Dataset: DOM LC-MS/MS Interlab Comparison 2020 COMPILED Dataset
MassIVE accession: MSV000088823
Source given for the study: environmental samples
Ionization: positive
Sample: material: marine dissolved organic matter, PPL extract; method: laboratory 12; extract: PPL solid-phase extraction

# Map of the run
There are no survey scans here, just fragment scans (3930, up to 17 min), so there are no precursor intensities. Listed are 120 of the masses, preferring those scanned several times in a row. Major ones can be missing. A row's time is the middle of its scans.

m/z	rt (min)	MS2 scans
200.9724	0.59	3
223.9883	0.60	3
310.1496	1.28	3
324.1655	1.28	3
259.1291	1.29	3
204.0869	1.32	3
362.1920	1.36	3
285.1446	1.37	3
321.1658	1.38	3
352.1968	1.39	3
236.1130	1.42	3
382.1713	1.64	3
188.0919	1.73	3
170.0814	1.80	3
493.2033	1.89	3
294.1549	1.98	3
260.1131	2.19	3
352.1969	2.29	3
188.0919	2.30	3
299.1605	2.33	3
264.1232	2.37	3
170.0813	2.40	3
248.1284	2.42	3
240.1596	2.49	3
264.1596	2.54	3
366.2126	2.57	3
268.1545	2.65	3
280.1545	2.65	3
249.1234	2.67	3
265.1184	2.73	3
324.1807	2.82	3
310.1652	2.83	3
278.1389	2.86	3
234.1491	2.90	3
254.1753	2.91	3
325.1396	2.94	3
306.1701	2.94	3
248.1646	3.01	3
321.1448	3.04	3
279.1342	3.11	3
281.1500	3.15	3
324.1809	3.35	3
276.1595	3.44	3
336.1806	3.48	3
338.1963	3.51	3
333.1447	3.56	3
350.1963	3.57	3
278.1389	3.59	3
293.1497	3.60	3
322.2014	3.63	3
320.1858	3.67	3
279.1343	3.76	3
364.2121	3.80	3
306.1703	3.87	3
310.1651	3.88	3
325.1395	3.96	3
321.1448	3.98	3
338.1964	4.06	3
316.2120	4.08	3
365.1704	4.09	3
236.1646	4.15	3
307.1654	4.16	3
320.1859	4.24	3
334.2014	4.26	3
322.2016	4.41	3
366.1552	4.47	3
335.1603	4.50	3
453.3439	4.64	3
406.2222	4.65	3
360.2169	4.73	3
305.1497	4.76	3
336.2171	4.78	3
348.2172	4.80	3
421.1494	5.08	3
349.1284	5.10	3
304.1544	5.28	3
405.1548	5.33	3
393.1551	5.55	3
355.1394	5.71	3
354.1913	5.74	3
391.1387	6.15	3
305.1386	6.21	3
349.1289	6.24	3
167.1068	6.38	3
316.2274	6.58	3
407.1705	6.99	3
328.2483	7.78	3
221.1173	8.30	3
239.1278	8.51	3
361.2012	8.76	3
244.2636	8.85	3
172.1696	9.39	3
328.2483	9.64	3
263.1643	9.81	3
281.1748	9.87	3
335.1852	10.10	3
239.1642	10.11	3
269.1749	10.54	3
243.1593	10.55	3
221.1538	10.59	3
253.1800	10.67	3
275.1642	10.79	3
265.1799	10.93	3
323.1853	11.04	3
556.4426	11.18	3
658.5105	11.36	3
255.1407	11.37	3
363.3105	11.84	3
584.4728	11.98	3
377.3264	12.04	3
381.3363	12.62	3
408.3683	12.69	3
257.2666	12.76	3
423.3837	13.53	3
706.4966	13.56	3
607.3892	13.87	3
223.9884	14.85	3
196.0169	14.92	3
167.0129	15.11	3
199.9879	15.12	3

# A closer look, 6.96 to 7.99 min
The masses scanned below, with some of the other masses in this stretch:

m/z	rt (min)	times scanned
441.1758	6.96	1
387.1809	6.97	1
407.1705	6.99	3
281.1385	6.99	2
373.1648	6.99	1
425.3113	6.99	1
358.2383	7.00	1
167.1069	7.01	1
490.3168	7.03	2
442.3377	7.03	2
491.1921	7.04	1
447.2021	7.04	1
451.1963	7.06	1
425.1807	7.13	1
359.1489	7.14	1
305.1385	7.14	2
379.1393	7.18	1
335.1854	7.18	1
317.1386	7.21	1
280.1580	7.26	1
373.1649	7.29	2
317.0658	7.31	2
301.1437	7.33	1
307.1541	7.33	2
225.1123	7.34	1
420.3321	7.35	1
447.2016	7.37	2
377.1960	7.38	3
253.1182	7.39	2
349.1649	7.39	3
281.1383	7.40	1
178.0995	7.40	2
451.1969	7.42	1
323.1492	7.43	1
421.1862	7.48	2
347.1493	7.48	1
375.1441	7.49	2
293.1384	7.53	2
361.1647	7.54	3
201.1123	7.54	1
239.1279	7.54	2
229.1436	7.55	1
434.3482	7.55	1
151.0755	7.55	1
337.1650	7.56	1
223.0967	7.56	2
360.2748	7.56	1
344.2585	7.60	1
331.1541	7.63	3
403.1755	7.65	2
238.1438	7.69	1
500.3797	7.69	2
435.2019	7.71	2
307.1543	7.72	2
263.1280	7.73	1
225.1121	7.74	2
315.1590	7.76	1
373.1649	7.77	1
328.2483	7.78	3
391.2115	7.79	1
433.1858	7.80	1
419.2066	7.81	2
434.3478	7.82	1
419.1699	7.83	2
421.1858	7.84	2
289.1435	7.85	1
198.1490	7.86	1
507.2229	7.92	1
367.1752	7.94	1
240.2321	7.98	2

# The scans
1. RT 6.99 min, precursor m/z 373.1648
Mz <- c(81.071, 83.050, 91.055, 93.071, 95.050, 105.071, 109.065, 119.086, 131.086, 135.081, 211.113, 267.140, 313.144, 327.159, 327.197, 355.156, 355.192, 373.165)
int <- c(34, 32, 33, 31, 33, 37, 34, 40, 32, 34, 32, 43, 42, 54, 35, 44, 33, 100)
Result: Ion formula C21H25O6+; adduct and structure open.
Peaks: 81.071 C6H9+; 83.050 C5H7O+; 91.055 C7H7+; 93.071 C7H9+; 95.050 C6H7O+; 105.071 C8H9+; 109.065 C7H9O+; 119.086 C9H11+; 131.086 C10H11+; 135.081 C9H11O+; 211.113 C15H15O+; 313.144 C19H21O4+ loss of C2H4O2; 355.156 C21H23O5+ loss of H2O; 373.165 C21H25O6+ precursor

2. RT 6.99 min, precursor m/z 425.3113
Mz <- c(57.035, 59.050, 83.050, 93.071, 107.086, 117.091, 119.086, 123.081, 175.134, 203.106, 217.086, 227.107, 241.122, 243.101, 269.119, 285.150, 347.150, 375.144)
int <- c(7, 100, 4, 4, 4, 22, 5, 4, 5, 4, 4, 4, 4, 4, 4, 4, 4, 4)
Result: [M+H]+ of C21H44O8, probably PPG (7), CC(O)COC(C)COC(C)COC(C)COC(C)COC(C)COC(C)CO.
Peaks: 57.035 C3H5O+; 59.050 C3H7O+; 117.091 C6H13O2+; 119.086 C9H11+; 175.134 C9H19O3+
Structure candidates for C21H44O8 [M+H]+, most likely first: 79% PPG (7), CC(O)COC(C)COC(C)COC(C)COC(C)COC(C)COC(C)CO; 21% something else

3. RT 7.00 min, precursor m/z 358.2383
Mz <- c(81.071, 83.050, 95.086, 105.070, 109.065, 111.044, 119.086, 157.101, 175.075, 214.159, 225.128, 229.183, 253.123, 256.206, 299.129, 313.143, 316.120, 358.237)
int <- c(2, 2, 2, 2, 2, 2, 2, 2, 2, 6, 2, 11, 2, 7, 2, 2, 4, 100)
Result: C22H32NO3+; most likely C22H31NO3 as [M+H]+. No structure assigned.
Peaks: 81.071 C6H9+; 83.050 C5H7O+; 95.086 C7H11+; 105.070 C8H9+; 109.065 C7H9O+; 111.044 C6H7O2+; 119.086 C9H11+; 157.101 C12H13+; 175.075 C11H11O2+; 214.159 C15H20N+; 225.128 C16H17O+; 229.183 C16H23N+•; 358.237 C22H32NO3+ precursor

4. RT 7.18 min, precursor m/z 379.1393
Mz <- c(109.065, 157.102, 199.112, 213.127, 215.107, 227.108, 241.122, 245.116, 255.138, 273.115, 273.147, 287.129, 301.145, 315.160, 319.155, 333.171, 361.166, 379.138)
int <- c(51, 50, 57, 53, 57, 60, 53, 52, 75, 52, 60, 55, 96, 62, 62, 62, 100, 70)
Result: Reads as calcium adduct ion (CaC14H26N3O5Na+).

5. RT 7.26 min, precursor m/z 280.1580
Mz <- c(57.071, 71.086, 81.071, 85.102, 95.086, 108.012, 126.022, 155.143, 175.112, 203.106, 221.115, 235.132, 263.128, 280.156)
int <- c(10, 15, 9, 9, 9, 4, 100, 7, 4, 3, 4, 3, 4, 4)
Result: C12H26NO4S+; most likely C12H25NO4S as [M+H]+. No structure assigned. Class: Fatty Acyls.
Peaks: 57.071 C4H9+; 71.086 C5H11+; 81.071 C6H9+; 85.102 C6H13+; 95.086 C7H11+; 108.012 C2H6NO2S+; 126.022 C2H8NO3S+; 155.143 C10H19O+; 280.156 C12H26NO4S+ precursor

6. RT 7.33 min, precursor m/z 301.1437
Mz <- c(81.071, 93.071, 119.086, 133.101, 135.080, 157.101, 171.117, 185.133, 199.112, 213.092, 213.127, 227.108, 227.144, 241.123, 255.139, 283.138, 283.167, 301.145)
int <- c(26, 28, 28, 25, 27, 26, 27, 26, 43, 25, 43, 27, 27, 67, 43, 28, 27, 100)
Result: Ion formula C18H21O4+; adduct and structure open.
Peaks: 81.071 C6H9+; 93.071 C7H9+; 119.086 C9H11+; 135.080 C9H11O+; 157.101 C12H13+; 171.117 C13H15+; 185.133 C14H17+; 199.112 C14H15O+; 213.092 C14H13O2+ loss of C4H8O2; 213.127 C15H17O+ loss of C3H4O3; 227.108 C15H15O2+ loss of C3H6O2; 227.144 C16H19O+ loss of C2H2O3; 241.123 C16H17O2+ loss of C2H4O2; 255.139 C17H19O2+ loss of CH2O2; 301.145 C18H21O4+ precursor

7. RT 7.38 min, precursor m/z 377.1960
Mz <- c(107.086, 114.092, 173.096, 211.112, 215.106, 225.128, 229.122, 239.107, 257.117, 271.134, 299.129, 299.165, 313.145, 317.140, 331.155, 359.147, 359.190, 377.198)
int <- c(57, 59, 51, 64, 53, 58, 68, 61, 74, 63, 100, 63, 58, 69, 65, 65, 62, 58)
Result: C21H29O6+; most likely C21H28O6 as [M+H]+. No structure assigned.
Peaks: 107.086 C8H11+; 173.096 C12H13O+; 211.112 C15H15O+; 225.128 C16H17O+; 271.134 C17H19O3+; 299.129 C18H19O4+; 299.165 C19H23O3+ loss of C2H6O3; 313.145 C19H21O4+; 317.140 C18H21O5+ loss of C3H8O; 331.155 C19H23O5+ loss of C2H6O; 377.198 C21H29O6+ precursor

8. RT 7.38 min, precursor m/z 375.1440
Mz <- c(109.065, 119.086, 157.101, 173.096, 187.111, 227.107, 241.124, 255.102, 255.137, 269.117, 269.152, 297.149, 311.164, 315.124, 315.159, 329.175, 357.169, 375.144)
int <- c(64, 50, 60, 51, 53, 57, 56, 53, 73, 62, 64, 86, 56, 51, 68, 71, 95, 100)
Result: C20H23O7+; most likely C20H22O7 as [M+H]+. No structure assigned.
Peaks: 109.065 C7H9O+; 119.086 C9H11+; 157.101 C12H13+; 173.096 C12H13O+; 187.111 C13H15O+; 227.107 C15H15O2+; 241.124 C16H17O2+; 255.102 C16H15O3+; 297.149 C19H21O3+ loss of CH2O4; 315.124 C18H19O5+ loss of C2H4O2; 375.144 C20H23O7+ precursor

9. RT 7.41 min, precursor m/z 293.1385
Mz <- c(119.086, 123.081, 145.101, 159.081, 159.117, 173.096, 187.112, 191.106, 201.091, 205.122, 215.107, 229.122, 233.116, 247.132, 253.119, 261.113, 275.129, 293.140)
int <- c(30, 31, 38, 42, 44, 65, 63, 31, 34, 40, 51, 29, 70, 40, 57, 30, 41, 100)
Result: Ion formula C16H21O5+; adduct and structure open.
Peaks: 119.086 C9H11+; 145.101 C11H13+; 159.081 C11H11O+; 159.117 C12H15+; 173.096 C12H13O+; 187.112 C13H15O+; 201.091 C13H13O2+ loss of C3H8O3; 205.122 C13H17O2+ loss of C3H4O3; 215.107 C14H15O2+ loss of C2H6O3; 229.122 C15H17O2+ loss of CH2O2 + H2O; 261.113 C15H17O4+ loss of CH4O; 275.129 C16H19O4+ loss of H2O; 293.140 C16H21O5+ precursor

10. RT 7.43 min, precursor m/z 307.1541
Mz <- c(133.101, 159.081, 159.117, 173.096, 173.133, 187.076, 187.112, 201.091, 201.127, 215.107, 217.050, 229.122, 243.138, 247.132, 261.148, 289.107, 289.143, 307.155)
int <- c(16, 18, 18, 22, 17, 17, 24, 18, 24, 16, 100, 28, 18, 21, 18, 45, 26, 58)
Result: C17H23O5+; most likely C17H22O5 as [M+H]+. No structure assigned.
Peaks: 159.081 C11H11O+; 159.117 C12H15+; 173.096 C12H13O+; 173.133 C13H17+; 187.076 C12H11O2+; 187.112 C13H15O+; 201.091 C13H13O2+; 201.127 C14H17O+; 215.107 C14H15O2+ loss of C3H8O3; 229.122 C15H17O2+ loss of C2H6O3; 243.138 C16H19O2+ loss of CH2O2 + H2O; 289.143 C17H21O4+ loss of H2O; 307.155 C17H23O5+ precursor

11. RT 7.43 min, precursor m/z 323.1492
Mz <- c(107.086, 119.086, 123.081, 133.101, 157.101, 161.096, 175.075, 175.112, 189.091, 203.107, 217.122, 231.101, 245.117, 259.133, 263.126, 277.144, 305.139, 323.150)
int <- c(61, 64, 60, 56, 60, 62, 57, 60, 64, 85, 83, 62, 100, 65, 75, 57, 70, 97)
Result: C17H23O6+; most likely C17H22O6 as [M+H]+. No structure assigned.
Peaks: 107.086 C8H11+; 119.086 C9H11+; 157.101 C12H13+; 161.096 C11H13O+; 175.075 C11H11O2+; 175.112 C12H15O+; 189.091 C12H13O2+; 203.107 C13H15O2+; 217.122 C14H17O2+; 245.117 C15H17O3+ loss of C2H6O3; 259.133 C16H19O3+ loss of CH2O2 + H2O; 277.144 C16H21O4+ loss of CH2O2; 305.139 C17H21O5+ loss of H2O; 323.150 C17H23O6+ precursor

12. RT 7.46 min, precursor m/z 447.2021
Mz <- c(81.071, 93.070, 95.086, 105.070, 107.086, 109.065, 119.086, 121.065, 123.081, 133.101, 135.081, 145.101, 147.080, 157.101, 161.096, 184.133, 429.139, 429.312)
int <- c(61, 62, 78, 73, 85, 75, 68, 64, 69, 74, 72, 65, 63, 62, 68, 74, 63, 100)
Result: C24H31O8+; most likely C24H30O8 as [M+H]+. No structure assigned.
Peaks: 81.071 C6H9+; 93.070 C7H9+; 95.086 C7H11+; 105.070 C8H9+; 107.086 C8H11+; 109.065 C7H9O+; 119.086 C9H11+; 121.065 C8H9O+; 135.081 C9H11O+; 145.101 C11H13+; 147.080 C10H11O+; 157.101 C12H13+; 161.096 C11H13O+

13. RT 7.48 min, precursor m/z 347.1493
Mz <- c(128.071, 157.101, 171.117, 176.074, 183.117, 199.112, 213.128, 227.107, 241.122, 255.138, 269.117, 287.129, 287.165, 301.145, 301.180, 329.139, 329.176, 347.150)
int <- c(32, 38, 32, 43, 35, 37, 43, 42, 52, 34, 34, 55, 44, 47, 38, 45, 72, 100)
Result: Ion formula C19H23O6+; adduct and structure open.
Peaks: 157.101 C12H13+; 171.117 C13H15+; 183.117 C14H15+; 199.112 C14H15O+; 213.128 C15H17O+; 227.107 C15H15O2+; 241.122 C16H17O2+; 287.129 C17H19O4+ loss of C2H4O2; 301.145 C18H21O4+ loss of CH2O2; 329.139 C19H21O5+ loss of H2O; 347.150 C19H23O6+ precursor

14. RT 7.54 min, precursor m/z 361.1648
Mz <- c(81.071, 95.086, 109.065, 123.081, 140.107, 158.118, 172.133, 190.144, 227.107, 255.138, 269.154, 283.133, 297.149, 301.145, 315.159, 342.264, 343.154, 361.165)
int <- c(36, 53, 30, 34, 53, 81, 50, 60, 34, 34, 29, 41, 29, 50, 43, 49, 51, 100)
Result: C20H25O6+; most likely C20H24O6 as [M+H]+. No structure assigned.
Peaks: 81.071 C6H9+; 95.086 C7H11+; 109.065 C7H9O+; 227.107 C15H15O2+; 269.154 C18H21O2+ loss of C2H4O4; 283.133 C18H19O3+ loss of C2H6O3; 297.149 C19H21O3+ loss of CH2O2 + H2O; 301.145 C18H21O4+ loss of C2H4O2; 315.159 C19H23O4+ loss of CH2O2; 343.154 C20H23O5+ loss of H2O; 361.165 C20H25O6+ precursor

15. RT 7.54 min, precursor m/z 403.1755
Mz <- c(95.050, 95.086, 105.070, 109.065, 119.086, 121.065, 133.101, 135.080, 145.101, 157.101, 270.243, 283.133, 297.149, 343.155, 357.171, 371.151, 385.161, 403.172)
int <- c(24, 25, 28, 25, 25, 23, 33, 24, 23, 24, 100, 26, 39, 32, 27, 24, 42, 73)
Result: Mass differences fit CH4O to 371.151, CH2O2 to 357.171, C2H4O2 to 343.155. Low-mass fragments fit 157.101 C12H13+, 145.101 C11H13+, 121.065 C8H9O+, 119.086 C9H11+, 109.065 C7H9O+, 105.070 C8H9+, 95.086 C7H11+, 95.050 C6H7O+.

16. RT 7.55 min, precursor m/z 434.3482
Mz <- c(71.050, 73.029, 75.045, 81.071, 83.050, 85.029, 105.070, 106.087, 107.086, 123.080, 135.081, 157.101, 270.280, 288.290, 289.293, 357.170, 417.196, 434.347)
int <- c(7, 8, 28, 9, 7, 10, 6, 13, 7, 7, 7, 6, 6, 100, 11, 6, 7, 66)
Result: Ranked ion formulas (unconfirmed): C23H48NO6+, score 0.65. Assuming C23H48NO6+: fragment formulas: 288.290 C17H38NO2+, 270.280 C17H36NO+, 157.101 C12H13+, 135.081 C9H11O+, 107.086 C8H11+, 105.070 C8H9+, 85.029 C4H5O2+, 83.050 C5H7O+, 81.071 C6H9+, 75.045 C3H7O2+, 73.029 C3H5O2+, 71.050 C4H7O+.

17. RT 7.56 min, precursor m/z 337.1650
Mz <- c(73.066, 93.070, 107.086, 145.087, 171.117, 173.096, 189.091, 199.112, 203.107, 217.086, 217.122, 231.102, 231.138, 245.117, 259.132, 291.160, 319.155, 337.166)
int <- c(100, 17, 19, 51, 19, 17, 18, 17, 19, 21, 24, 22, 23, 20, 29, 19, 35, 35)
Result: C18H25O6+; most likely C18H24O6 as [M+H]+. No structure assigned.
Peaks: 73.066 C4H9O+; 93.070 C7H9+; 107.086 C8H11+; 145.087 C7H13O3+; 171.117 C13H15+; 173.096 C12H13O+; 189.091 C12H13O2+; 199.112 C14H15O+; 203.107 C13H15O2+; 217.086 C13H13O3+; 231.102 C14H15O3+; 231.138 C15H19O2+; 291.160 C17H23O4+ loss of CH2O2; 319.155 C18H23O5+ loss of H2O; 337.166 C18H25O6+ precursor

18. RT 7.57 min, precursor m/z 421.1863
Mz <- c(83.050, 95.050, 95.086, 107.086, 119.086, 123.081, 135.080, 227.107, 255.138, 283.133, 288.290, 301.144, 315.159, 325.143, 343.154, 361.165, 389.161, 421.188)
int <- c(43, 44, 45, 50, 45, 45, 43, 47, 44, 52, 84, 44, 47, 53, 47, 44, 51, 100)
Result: C22H29O8+; most likely C22H28O8 as [M+H]+. No structure assigned.
Peaks: 83.050 C5H7O+; 95.050 C6H7O+; 95.086 C7H11+; 107.086 C8H11+; 119.086 C9H11+; 135.080 C9H11O+; 227.107 C15H15O2+; 255.138 C17H19O2+; 283.133 C18H19O3+; 301.144 C18H21O4+; 315.159 C19H23O4+; 325.143 C20H21O4+; 343.154 C20H23O5+ loss of C2H6O3; 361.165 C20H25O6+ loss of C2H4O2; 389.161 C21H25O7+ loss of CH4O; 421.188 C22H29O8+ precursor

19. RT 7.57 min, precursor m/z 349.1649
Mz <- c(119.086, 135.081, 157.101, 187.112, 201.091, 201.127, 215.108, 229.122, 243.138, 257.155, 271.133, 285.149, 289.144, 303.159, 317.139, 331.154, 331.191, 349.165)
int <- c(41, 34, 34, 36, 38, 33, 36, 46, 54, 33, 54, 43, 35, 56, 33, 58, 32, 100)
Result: Ion formula C19H25O6+; adduct and structure open.
Peaks: 119.086 C9H11+; 135.081 C9H11O+; 157.101 C12H13+; 187.112 C13H15O+; 201.091 C13H13O2+; 201.127 C14H17O+; 215.108 C14H15O2+; 229.122 C15H17O2+; 243.138 C16H19O2+; 257.155 C17H21O2+ loss of C2H4O4; 271.133 C17H19O3+ loss of C2H6O3; 285.149 C18H21O3+ loss of CH2O2 + H2O; 289.144 C17H21O4+ loss of C2H4O2; 303.159 C18H23O4+ loss of CH2O2; 317.139 C18H21O5+ loss of CH4O; 349.165 C19H25O6+ precursor

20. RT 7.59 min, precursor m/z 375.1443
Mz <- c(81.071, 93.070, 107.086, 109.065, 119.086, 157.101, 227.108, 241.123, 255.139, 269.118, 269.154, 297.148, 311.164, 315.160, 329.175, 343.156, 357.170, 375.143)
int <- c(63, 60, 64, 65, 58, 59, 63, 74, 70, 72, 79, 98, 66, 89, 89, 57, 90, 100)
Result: C20H23O7+; most likely C20H22O7 as [M+H]+. No structure assigned.
Peaks: 81.071 C6H9+; 93.070 C7H9+; 107.086 C8H11+; 109.065 C7H9O+; 119.086 C9H11+; 157.101 C12H13+; 227.108 C15H15O2+; 241.123 C16H17O2+; 255.139 C17H19O2+; 269.118 C17H17O3+; 269.154 C18H21O2+; 297.148 C19H21O3+ loss of CH2O4; 375.143 C20H23O7+ precursor

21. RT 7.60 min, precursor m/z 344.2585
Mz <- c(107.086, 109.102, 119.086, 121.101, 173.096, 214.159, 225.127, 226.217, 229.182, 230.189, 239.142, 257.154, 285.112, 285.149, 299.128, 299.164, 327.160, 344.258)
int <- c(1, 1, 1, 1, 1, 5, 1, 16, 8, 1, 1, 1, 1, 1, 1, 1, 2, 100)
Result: Ion formula C22H34NO2+; adduct and structure open.
Peaks: 107.086 C8H11+; 109.102 C8H13+; 119.086 C9H11+; 173.096 C12H13O+; 226.217 C14H28NO+; 229.182 C16H23N+•; 257.154 C17H21O2+ loss of C5H13N; 344.258 C22H34NO2+ precursor

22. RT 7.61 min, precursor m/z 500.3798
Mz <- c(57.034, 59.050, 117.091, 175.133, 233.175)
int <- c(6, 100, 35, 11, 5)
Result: [M+NH4]+ of C24H50O9; best candidate, uncertain: PPG (8), CC(O)COC(C)COC(C)COC(C)COC(C)COC(C)COC(C)COC(C)CO.
Peaks: 57.034 C3H5O+; 59.050 C3H7O+; 117.091 C6H13O2+; 175.133 C9H19O3+; 233.175 C12H25O4+
Structure candidates for C24H50O9 [M+NH4]+, most likely first: 69% PPG (8), CC(O)COC(C)COC(C)COC(C)COC(C)COC(C)COC(C)COC(C)CO; 6% CC(O)COC(C)COC(C)COC(C)COCC(C)OCC(C)OCC(C)OCC(C)O; 25% something else

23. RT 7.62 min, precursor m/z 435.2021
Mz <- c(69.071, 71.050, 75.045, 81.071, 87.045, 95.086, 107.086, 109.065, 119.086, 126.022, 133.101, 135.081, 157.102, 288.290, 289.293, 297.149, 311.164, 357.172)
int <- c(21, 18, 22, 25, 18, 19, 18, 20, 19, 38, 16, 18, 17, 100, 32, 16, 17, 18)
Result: C23H31O8+; most likely C23H30O8 as [M+H]+. No structure assigned.
Peaks: 69.071 C5H9+; 71.050 C4H7O+; 75.045 C3H7O2+; 81.071 C6H9+; 87.045 C4H7O2+; 95.086 C7H11+; 107.086 C8H11+; 109.065 C7H9O+; 119.086 C9H11+; 135.081 C9H11O+; 157.102 C12H13+; 297.149 C19H21O3+; 311.164 C20H23O3+; 357.172 C21H25O5+ loss of C2H6O3

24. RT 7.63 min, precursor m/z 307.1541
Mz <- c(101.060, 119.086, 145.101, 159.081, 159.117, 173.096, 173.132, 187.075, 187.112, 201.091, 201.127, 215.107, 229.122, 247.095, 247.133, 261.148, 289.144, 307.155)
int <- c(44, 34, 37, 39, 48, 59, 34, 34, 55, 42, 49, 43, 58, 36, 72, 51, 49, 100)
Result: Ion formula C17H23O5+; adduct and structure open.
Peaks: 101.060 C5H9O2+; 119.086 C9H11+; 145.101 C11H13+; 159.081 C11H11O+; 159.117 C12H15+; 173.096 C12H13O+; 173.132 C13H17+; 187.075 C12H11O2+; 187.112 C13H15O+; 201.091 C13H13O2+; 201.127 C14H17O+; 215.107 C14H15O2+ loss of C3H8O3; 229.122 C15H17O2+ loss of C2H6O3; 289.144 C17H21O4+ loss of H2O; 307.155 C17H23O5+ precursor

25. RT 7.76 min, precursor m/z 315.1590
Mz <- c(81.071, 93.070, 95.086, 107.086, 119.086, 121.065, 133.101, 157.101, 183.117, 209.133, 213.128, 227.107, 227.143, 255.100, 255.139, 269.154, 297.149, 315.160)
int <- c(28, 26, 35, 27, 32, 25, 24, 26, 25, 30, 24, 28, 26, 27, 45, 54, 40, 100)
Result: Ion formula C19H23O4+; adduct and structure open.
Peaks: 81.071 C6H9+; 93.070 C7H9+; 95.086 C7H11+; 107.086 C8H11+; 119.086 C9H11+; 121.065 C8H9O+; 157.101 C12H13+; 183.117 C14H15+; 209.133 C16H17+; 213.128 C15H17O+; 227.107 C15H15O2+ loss of C4H8O2; 255.139 C17H19O2+ loss of C2H4O2; 269.154 C18H21O2+ loss of CH2O2; 297.149 C19H21O3+ loss of H2O; 315.160 C19H23O4+ precursor

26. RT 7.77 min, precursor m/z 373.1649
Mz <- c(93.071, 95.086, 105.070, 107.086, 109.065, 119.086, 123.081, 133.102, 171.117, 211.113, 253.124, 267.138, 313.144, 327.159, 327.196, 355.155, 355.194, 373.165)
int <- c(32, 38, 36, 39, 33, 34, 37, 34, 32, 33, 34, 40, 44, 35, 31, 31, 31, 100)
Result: Ion formula C21H25O6+; adduct and structure open.
Peaks: 93.071 C7H9+; 95.086 C7H11+; 105.070 C8H9+; 107.086 C8H11+; 109.065 C7H9O+; 119.086 C9H11+; 171.117 C13H15+; 211.113 C15H15O+; 267.138 C18H19O2+; 313.144 C19H21O4+ loss of C2H4O2; 355.155 C21H23O5+ loss of H2O; 373.165 C21H25O6+ precursor

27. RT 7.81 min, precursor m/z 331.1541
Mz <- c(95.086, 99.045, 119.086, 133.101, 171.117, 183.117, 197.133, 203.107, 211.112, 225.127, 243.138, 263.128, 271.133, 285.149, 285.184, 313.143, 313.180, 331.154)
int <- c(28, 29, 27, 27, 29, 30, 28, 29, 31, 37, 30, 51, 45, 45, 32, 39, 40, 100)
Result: Ion formula C19H23O5+; adduct and structure open.
Peaks: 95.086 C7H11+; 99.045 C5H7O2+; 119.086 C9H11+; 171.117 C13H15+; 183.117 C14H15+; 197.133 C15H17+; 203.107 C13H15O2+; 211.112 C15H15O+; 225.127 C16H17O+; 243.138 C16H19O2+ loss of C3H4O3; 263.128 C15H19O4+ loss of C4H4O; 271.133 C17H19O3+ loss of C2H4O2; 285.149 C18H21O3+ loss of CH2O2; 331.154 C19H23O5+ precursor

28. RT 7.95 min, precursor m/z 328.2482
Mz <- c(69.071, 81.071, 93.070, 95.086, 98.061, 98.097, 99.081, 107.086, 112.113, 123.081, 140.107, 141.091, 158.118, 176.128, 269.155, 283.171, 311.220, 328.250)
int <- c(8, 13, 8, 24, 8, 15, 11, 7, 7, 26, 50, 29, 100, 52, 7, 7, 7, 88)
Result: Ion formula C18H34NO4+; adduct and structure open.
Peaks: 69.071 C5H9+; 81.071 C6H9+; 93.070 C7H9+; 95.086 C7H11+; 98.061 C5H8NO+; 98.097 C6H12N+; 99.081 C6H11O+; 107.086 C8H11+; 112.113 C7H14N+; 140.107 C8H14NO+; 141.091 C8H13O2+; 158.118 C8H16NO2+; 176.128 C8H18NO3+; 328.250 C18H34NO4+ precursor

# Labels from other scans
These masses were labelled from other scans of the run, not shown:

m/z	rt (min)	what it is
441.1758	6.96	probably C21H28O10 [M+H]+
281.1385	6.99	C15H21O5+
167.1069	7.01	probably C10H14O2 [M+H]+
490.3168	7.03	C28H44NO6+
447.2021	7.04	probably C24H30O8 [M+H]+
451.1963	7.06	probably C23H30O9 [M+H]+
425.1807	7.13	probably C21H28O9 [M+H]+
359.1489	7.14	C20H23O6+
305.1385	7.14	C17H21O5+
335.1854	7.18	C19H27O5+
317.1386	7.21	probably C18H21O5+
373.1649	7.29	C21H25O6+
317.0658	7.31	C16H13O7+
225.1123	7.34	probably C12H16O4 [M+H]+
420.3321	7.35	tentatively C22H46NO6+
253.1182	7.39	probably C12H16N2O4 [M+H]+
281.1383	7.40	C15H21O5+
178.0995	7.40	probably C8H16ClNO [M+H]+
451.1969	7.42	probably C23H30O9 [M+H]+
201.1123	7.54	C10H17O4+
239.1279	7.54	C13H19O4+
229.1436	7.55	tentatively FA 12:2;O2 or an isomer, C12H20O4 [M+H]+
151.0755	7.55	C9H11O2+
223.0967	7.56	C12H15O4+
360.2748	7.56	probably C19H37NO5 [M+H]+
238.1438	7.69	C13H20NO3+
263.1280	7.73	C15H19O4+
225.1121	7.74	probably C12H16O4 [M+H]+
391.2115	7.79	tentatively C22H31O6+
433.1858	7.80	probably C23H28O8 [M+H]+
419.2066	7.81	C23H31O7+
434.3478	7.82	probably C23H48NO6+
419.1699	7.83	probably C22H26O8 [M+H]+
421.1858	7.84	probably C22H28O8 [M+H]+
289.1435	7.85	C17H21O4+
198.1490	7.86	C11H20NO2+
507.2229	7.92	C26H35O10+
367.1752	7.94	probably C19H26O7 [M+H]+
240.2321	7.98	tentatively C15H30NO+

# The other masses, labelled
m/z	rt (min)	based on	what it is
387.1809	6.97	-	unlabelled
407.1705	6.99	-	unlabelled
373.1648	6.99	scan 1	C21H25O6+
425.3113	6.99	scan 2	likely PPG (7), C21H44O8 [M+H]+, usually a lab contaminant
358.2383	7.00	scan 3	probably C22H31NO3 [M+H]+
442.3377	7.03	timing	probably [M+NH4]+ of the molecule that gives 425.3113 (likely PPG (7)), usually a lab contaminant
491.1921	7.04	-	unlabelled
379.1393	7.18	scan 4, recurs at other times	probably a calcium adduct ion (perhaps background, or a peak's tail)
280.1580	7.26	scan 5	probably C12H25NO4S [M+H]+
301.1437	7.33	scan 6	C18H21O4+
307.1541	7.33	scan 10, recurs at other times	probably C17H22O5 [M+H]+ (perhaps background, or a peak's tail)
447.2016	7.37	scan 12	probably C24H30O8 [M+H]+
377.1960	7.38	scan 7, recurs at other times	probably C21H28O6 [M+H]+ (perhaps background, or a peak's tail)
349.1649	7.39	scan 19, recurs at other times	C19H25O6+ (perhaps background, or a peak's tail)
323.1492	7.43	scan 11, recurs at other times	probably C17H22O6 [M+H]+ (perhaps background, or a peak's tail)
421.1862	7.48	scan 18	probably C22H28O8 [M+H]+
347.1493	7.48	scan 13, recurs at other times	C19H23O6+ (perhaps background, or a peak's tail)
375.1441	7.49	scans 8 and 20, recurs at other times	probably C20H22O7 [M+H]+ (perhaps background, or a peak's tail)
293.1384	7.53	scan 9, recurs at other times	C16H21O5+ (perhaps background, or a peak's tail)
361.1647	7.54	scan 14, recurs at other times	probably C20H24O6 [M+H]+ (perhaps background, or a peak's tail)
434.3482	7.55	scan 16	unlabelled
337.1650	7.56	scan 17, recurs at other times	probably C18H24O6 [M+H]+ (perhaps background, or a peak's tail)
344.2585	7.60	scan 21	C22H34NO2+
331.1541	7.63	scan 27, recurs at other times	C19H23O5+ (perhaps background, or a peak's tail)
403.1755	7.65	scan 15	unlabelled
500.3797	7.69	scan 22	tentatively PPG (8), C24H50O9 [M+NH4]+, usually a lab contaminant
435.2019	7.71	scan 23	probably C23H30O8 [M+H]+
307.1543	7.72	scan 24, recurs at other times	C17H23O5+ (perhaps background, or a peak's tail)
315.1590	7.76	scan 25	C19H23O4+
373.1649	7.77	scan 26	C21H25O6+
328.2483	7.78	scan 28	C18H34NO4+

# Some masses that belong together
- At 6.99 min, 2 masses probably come from one molecule, likely PPG (7) (C21H44O8), usually a lab contaminant: 425.3113 [M+H]+ and 442.3377 [M+NH4]+.